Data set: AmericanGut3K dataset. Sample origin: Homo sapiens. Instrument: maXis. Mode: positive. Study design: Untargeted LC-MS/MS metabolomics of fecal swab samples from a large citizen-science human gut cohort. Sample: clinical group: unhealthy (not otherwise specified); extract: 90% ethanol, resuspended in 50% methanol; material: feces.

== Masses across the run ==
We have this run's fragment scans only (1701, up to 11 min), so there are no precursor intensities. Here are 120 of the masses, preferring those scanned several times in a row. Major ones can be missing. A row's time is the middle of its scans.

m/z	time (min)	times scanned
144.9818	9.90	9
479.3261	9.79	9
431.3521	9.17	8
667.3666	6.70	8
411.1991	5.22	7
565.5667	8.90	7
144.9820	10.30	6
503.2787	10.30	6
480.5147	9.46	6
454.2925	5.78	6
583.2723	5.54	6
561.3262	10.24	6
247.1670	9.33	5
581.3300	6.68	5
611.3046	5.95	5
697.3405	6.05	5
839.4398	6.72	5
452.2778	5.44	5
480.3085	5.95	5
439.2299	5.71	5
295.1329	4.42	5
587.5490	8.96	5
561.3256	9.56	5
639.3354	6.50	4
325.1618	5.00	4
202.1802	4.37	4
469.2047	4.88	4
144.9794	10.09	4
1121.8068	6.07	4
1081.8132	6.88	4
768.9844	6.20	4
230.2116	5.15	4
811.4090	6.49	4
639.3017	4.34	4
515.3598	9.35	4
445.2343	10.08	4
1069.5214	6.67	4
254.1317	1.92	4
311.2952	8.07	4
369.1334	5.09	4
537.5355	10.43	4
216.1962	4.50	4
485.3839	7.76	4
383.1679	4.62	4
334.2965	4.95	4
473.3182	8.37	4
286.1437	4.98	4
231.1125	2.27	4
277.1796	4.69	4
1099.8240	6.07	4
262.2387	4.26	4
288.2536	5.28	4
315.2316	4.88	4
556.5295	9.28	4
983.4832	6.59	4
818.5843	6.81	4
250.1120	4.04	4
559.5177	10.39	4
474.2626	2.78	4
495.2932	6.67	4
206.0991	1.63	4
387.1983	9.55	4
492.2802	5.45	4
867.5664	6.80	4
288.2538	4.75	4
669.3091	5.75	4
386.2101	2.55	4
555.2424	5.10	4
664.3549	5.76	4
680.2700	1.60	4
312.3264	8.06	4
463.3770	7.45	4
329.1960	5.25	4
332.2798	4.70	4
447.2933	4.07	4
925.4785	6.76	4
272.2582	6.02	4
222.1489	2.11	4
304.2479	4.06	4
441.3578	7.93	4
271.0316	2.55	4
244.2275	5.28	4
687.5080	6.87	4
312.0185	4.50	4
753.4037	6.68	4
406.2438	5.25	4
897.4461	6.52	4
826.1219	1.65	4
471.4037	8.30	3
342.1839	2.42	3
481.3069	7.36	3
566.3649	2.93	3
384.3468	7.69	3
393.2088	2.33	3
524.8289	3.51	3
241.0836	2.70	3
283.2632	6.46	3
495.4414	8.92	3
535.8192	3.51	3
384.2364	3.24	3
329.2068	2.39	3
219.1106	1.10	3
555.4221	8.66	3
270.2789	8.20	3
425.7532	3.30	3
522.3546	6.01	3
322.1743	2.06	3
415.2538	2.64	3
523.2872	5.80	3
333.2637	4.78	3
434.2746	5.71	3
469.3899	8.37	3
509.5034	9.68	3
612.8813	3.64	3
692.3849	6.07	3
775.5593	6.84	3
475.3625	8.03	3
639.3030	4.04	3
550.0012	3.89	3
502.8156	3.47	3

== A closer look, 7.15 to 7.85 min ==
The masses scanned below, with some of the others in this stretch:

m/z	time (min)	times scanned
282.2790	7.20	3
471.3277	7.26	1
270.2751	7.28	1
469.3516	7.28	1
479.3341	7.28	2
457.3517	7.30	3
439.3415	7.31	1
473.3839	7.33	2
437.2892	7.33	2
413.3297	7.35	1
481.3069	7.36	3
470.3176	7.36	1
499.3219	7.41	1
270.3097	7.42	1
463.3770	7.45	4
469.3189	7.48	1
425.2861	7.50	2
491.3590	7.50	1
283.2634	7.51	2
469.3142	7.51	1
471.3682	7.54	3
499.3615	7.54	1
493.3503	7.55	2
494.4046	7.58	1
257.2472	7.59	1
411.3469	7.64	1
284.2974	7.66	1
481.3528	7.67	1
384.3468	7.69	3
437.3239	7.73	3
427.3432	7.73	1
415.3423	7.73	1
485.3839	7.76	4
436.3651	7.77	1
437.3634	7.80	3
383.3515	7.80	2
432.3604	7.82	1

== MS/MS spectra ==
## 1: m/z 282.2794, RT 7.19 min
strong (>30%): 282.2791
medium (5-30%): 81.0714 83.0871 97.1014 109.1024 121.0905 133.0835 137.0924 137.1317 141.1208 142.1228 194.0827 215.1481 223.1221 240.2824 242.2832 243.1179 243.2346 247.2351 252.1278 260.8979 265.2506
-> Ion C18H36NO+, likely [M+H]+ of C18H35NO; structure open.

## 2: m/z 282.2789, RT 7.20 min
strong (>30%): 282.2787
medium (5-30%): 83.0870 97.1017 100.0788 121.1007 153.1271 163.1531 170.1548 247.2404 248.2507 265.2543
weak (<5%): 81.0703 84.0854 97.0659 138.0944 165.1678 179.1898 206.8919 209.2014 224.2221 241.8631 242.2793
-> Losses from the precursor: H2O + NH3 to 247.2404. The ion is C18H36NO+.

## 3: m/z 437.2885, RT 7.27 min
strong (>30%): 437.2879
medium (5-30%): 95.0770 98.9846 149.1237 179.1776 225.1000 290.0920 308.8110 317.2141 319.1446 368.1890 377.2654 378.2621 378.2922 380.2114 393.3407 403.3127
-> Losses from the precursor: C2H4O2 to 377.2654. Best ion formula, uncertain: C23H42NaO6+. A better scan would help confirm this.

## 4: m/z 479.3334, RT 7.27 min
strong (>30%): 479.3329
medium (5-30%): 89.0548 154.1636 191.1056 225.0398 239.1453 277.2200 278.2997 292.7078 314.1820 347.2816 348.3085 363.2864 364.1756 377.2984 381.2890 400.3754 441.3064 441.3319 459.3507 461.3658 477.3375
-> Best ion formula, uncertain: C28H47O6+. A better scan would help confirm this.

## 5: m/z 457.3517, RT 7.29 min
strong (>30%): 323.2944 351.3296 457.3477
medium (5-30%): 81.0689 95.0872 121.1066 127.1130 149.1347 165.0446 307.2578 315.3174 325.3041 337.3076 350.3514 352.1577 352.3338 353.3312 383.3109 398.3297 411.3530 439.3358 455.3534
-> Best ion formula, uncertain: C26H49O6+.

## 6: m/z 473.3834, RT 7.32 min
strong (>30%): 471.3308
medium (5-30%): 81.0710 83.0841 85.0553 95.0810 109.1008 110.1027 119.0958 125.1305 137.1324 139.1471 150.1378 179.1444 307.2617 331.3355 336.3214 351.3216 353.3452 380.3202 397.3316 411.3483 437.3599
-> Losses from the precursor: 2 H2O to 437.3599. Small ions: 139.1471 C10H19+, 137.1324 C10H17+, 109.1008 C8H13+. No formula scored well. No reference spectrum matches.

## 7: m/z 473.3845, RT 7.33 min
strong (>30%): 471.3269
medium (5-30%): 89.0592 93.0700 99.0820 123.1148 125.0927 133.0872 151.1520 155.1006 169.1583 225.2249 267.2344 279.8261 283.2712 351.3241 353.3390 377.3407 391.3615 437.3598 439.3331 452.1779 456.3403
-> Small ions: 93.0700 C7H9+, 89.0592 C4H9O2+. Commonly read as 89.0592 (polyethylene glycol unit), though other structures fit. No formula scored well. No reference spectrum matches.

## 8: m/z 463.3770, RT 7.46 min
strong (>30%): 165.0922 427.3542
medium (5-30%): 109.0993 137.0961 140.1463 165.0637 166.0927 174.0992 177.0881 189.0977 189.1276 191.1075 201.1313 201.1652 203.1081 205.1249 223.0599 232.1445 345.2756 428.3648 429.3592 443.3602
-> Losses from the precursor: 2 H2O to 427.3542. The ion is C29H51O4+. A better scan would help confirm this.

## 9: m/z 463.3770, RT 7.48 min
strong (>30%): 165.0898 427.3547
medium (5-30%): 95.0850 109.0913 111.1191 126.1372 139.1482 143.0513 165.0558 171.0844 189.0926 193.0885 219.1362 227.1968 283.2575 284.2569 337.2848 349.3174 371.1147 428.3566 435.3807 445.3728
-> Losses from the precursor: 2 H2O to 427.3547. Best ion formula, uncertain: C29H51O4+.

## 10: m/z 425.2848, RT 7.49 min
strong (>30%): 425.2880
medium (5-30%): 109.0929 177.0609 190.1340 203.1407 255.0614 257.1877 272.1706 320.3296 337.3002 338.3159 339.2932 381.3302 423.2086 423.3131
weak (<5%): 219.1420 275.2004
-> Best ion formula, uncertain: C22H42NaO6+. A better scan would help confirm this.

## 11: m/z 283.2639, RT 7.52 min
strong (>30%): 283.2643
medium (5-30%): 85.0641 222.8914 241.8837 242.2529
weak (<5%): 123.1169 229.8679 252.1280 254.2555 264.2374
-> The ion is C18H35O2+. A better scan would help confirm this.

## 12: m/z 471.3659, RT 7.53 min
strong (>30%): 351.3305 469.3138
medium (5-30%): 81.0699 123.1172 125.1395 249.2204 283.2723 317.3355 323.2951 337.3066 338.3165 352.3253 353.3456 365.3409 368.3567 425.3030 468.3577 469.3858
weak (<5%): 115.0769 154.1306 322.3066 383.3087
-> Best ion formula, uncertain: C27H51O6+. A better scan would help confirm this. Some main peaks are unassigned, so the spectrum may be mixed.

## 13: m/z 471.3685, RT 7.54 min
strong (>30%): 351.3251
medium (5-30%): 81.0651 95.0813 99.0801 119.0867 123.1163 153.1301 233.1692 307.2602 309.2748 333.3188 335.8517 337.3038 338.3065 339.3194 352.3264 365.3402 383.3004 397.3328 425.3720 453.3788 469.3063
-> Best ion formula, uncertain: C27H51O6+.

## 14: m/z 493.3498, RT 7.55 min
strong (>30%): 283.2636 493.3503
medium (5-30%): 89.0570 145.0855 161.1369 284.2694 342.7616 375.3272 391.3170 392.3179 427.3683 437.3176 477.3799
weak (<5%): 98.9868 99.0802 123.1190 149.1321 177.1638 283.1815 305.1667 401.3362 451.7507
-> Best ion formula, uncertain: C27H50NaO6+. Another ion of the same compound would help confirm this.

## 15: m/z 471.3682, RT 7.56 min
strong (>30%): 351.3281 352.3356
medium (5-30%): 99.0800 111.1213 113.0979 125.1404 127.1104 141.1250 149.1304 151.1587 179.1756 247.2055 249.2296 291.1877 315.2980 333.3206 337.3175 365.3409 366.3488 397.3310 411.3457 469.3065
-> Best ion formula, uncertain: C27H51O6+.

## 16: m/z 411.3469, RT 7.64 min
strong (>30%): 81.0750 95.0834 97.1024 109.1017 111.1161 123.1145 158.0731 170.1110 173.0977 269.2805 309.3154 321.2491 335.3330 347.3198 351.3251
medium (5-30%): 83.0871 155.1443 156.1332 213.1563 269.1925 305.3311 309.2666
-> Losses from the precursor: C2H4O2 to 351.3251. Best ion formula, uncertain: C25H47O4+.

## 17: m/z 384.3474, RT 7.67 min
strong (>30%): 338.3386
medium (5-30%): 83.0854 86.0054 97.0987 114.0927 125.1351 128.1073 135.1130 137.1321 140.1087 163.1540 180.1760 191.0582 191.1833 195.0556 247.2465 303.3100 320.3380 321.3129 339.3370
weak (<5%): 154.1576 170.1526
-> Ion C23H46NO3+, likely [M+H]+ of C23H45NO3; structure open.

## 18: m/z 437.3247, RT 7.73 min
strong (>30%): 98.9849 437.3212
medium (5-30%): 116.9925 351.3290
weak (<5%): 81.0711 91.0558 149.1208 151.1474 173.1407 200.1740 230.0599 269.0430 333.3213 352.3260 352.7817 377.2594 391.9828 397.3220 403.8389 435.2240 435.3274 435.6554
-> Best ion formula, uncertain: C24H46NaO5+. Another ion of the same compound would help confirm this.

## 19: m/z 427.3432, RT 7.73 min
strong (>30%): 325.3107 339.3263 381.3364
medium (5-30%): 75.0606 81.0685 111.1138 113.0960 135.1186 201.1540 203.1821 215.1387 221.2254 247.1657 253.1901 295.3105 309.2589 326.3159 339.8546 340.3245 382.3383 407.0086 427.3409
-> Losses from the precursor: CH2O2 to 381.3364. Tentative formulas, best first: C25H47O5+ 0.77. The first would be C25H46O5 as [M+H]+. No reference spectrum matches.

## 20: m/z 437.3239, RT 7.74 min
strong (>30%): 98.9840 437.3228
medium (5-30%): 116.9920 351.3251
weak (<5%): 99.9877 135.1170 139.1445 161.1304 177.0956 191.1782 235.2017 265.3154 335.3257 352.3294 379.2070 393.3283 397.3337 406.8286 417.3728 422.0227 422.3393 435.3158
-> Best ion formula, uncertain: C24H46NaO5+. Another ion of the same compound would help confirm this.

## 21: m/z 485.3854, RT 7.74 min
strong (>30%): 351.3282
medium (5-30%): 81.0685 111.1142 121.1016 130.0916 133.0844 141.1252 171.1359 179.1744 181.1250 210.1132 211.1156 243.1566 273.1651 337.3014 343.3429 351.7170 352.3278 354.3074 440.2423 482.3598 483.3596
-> Best ion formula, uncertain: C28H53O6+. A better scan would help confirm this.

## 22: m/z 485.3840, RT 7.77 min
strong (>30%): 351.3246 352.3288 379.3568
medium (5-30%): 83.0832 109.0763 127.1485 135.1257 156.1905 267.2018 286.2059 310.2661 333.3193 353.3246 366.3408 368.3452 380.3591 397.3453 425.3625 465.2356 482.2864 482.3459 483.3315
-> Best ion formula, uncertain: C28H53O6+. A better scan would help confirm this.
Chance of each structure for C28H52O6 [M+H]+: CC(C)(C)C1CCC2OCCOCCOC3CC(C(C)(C)C)CCC3OCCOCCOC2C1: 19%; CC(C)(C)C1CCC2OCCOCCOC3CCC(C(C)(C)C)CC3OCCOCCOC2C1: 3%; none of these: 78%

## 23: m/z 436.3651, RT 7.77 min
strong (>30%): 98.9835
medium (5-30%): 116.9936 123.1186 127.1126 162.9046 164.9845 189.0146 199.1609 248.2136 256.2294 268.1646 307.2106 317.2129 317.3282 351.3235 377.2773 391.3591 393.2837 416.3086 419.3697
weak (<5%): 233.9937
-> Best ion formula, uncertain: C24H52O4P+. What was isolated is the M+1 isotope of that ion.

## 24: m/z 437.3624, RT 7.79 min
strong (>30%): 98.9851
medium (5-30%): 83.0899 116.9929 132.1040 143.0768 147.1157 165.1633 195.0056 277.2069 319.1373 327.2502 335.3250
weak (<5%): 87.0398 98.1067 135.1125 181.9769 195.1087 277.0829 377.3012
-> Small ions: 165.1633 C12H21+, 147.1157 C11H15+. No formula scored well. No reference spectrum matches.

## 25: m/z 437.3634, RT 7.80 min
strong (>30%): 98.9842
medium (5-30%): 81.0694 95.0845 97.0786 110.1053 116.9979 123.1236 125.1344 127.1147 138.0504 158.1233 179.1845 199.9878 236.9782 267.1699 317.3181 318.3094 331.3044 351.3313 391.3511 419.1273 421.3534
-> Small ions: 95.0845 C7H11+, 81.0694 C6H9+. No formula scored well. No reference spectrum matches.

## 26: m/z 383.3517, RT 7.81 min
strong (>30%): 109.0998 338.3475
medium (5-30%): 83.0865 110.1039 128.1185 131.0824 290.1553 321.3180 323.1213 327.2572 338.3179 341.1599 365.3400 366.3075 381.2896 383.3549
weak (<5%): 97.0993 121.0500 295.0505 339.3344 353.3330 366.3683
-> Losses from the precursor: H2O to 365.3400. Best ion formula, uncertain: C24H47O3+.

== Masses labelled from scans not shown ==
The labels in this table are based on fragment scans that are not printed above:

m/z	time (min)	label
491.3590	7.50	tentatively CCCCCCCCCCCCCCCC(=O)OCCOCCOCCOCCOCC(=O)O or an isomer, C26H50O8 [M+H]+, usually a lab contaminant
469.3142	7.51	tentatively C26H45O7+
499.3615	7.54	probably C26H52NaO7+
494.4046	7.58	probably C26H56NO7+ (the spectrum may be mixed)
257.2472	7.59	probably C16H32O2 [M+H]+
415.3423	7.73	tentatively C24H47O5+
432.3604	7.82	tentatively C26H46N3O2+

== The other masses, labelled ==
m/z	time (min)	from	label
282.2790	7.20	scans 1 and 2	probably C18H35NO [M+H]+
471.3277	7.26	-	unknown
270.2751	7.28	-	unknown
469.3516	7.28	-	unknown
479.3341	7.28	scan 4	tentatively C28H47O6+
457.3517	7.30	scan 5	tentatively C26H49O6+
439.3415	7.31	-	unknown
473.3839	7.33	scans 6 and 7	unknown
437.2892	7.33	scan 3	tentatively C23H42NaO6+
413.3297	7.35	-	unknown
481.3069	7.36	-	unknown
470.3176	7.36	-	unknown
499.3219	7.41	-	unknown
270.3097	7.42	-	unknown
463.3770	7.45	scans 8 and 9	probably C29H51O4+
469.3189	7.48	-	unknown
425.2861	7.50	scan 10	tentatively C22H42NaO6+
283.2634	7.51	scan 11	probably C18H35O2+
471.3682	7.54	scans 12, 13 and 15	tentatively C27H51O6+ (the spectrum may be mixed)
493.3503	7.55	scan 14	tentatively C27H50NaO6+
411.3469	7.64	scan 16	tentatively C25H47O4+
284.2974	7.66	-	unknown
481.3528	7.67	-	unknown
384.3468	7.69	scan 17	probably C23H45NO3 [M+H]+
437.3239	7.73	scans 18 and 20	tentatively C24H46NaO5+
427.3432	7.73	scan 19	unknown
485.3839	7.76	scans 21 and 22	tentatively C28H53O6+
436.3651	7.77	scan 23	perhaps an isotope peak of C24H52O4P+
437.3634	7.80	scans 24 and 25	unknown
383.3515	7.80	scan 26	tentatively C24H47O3+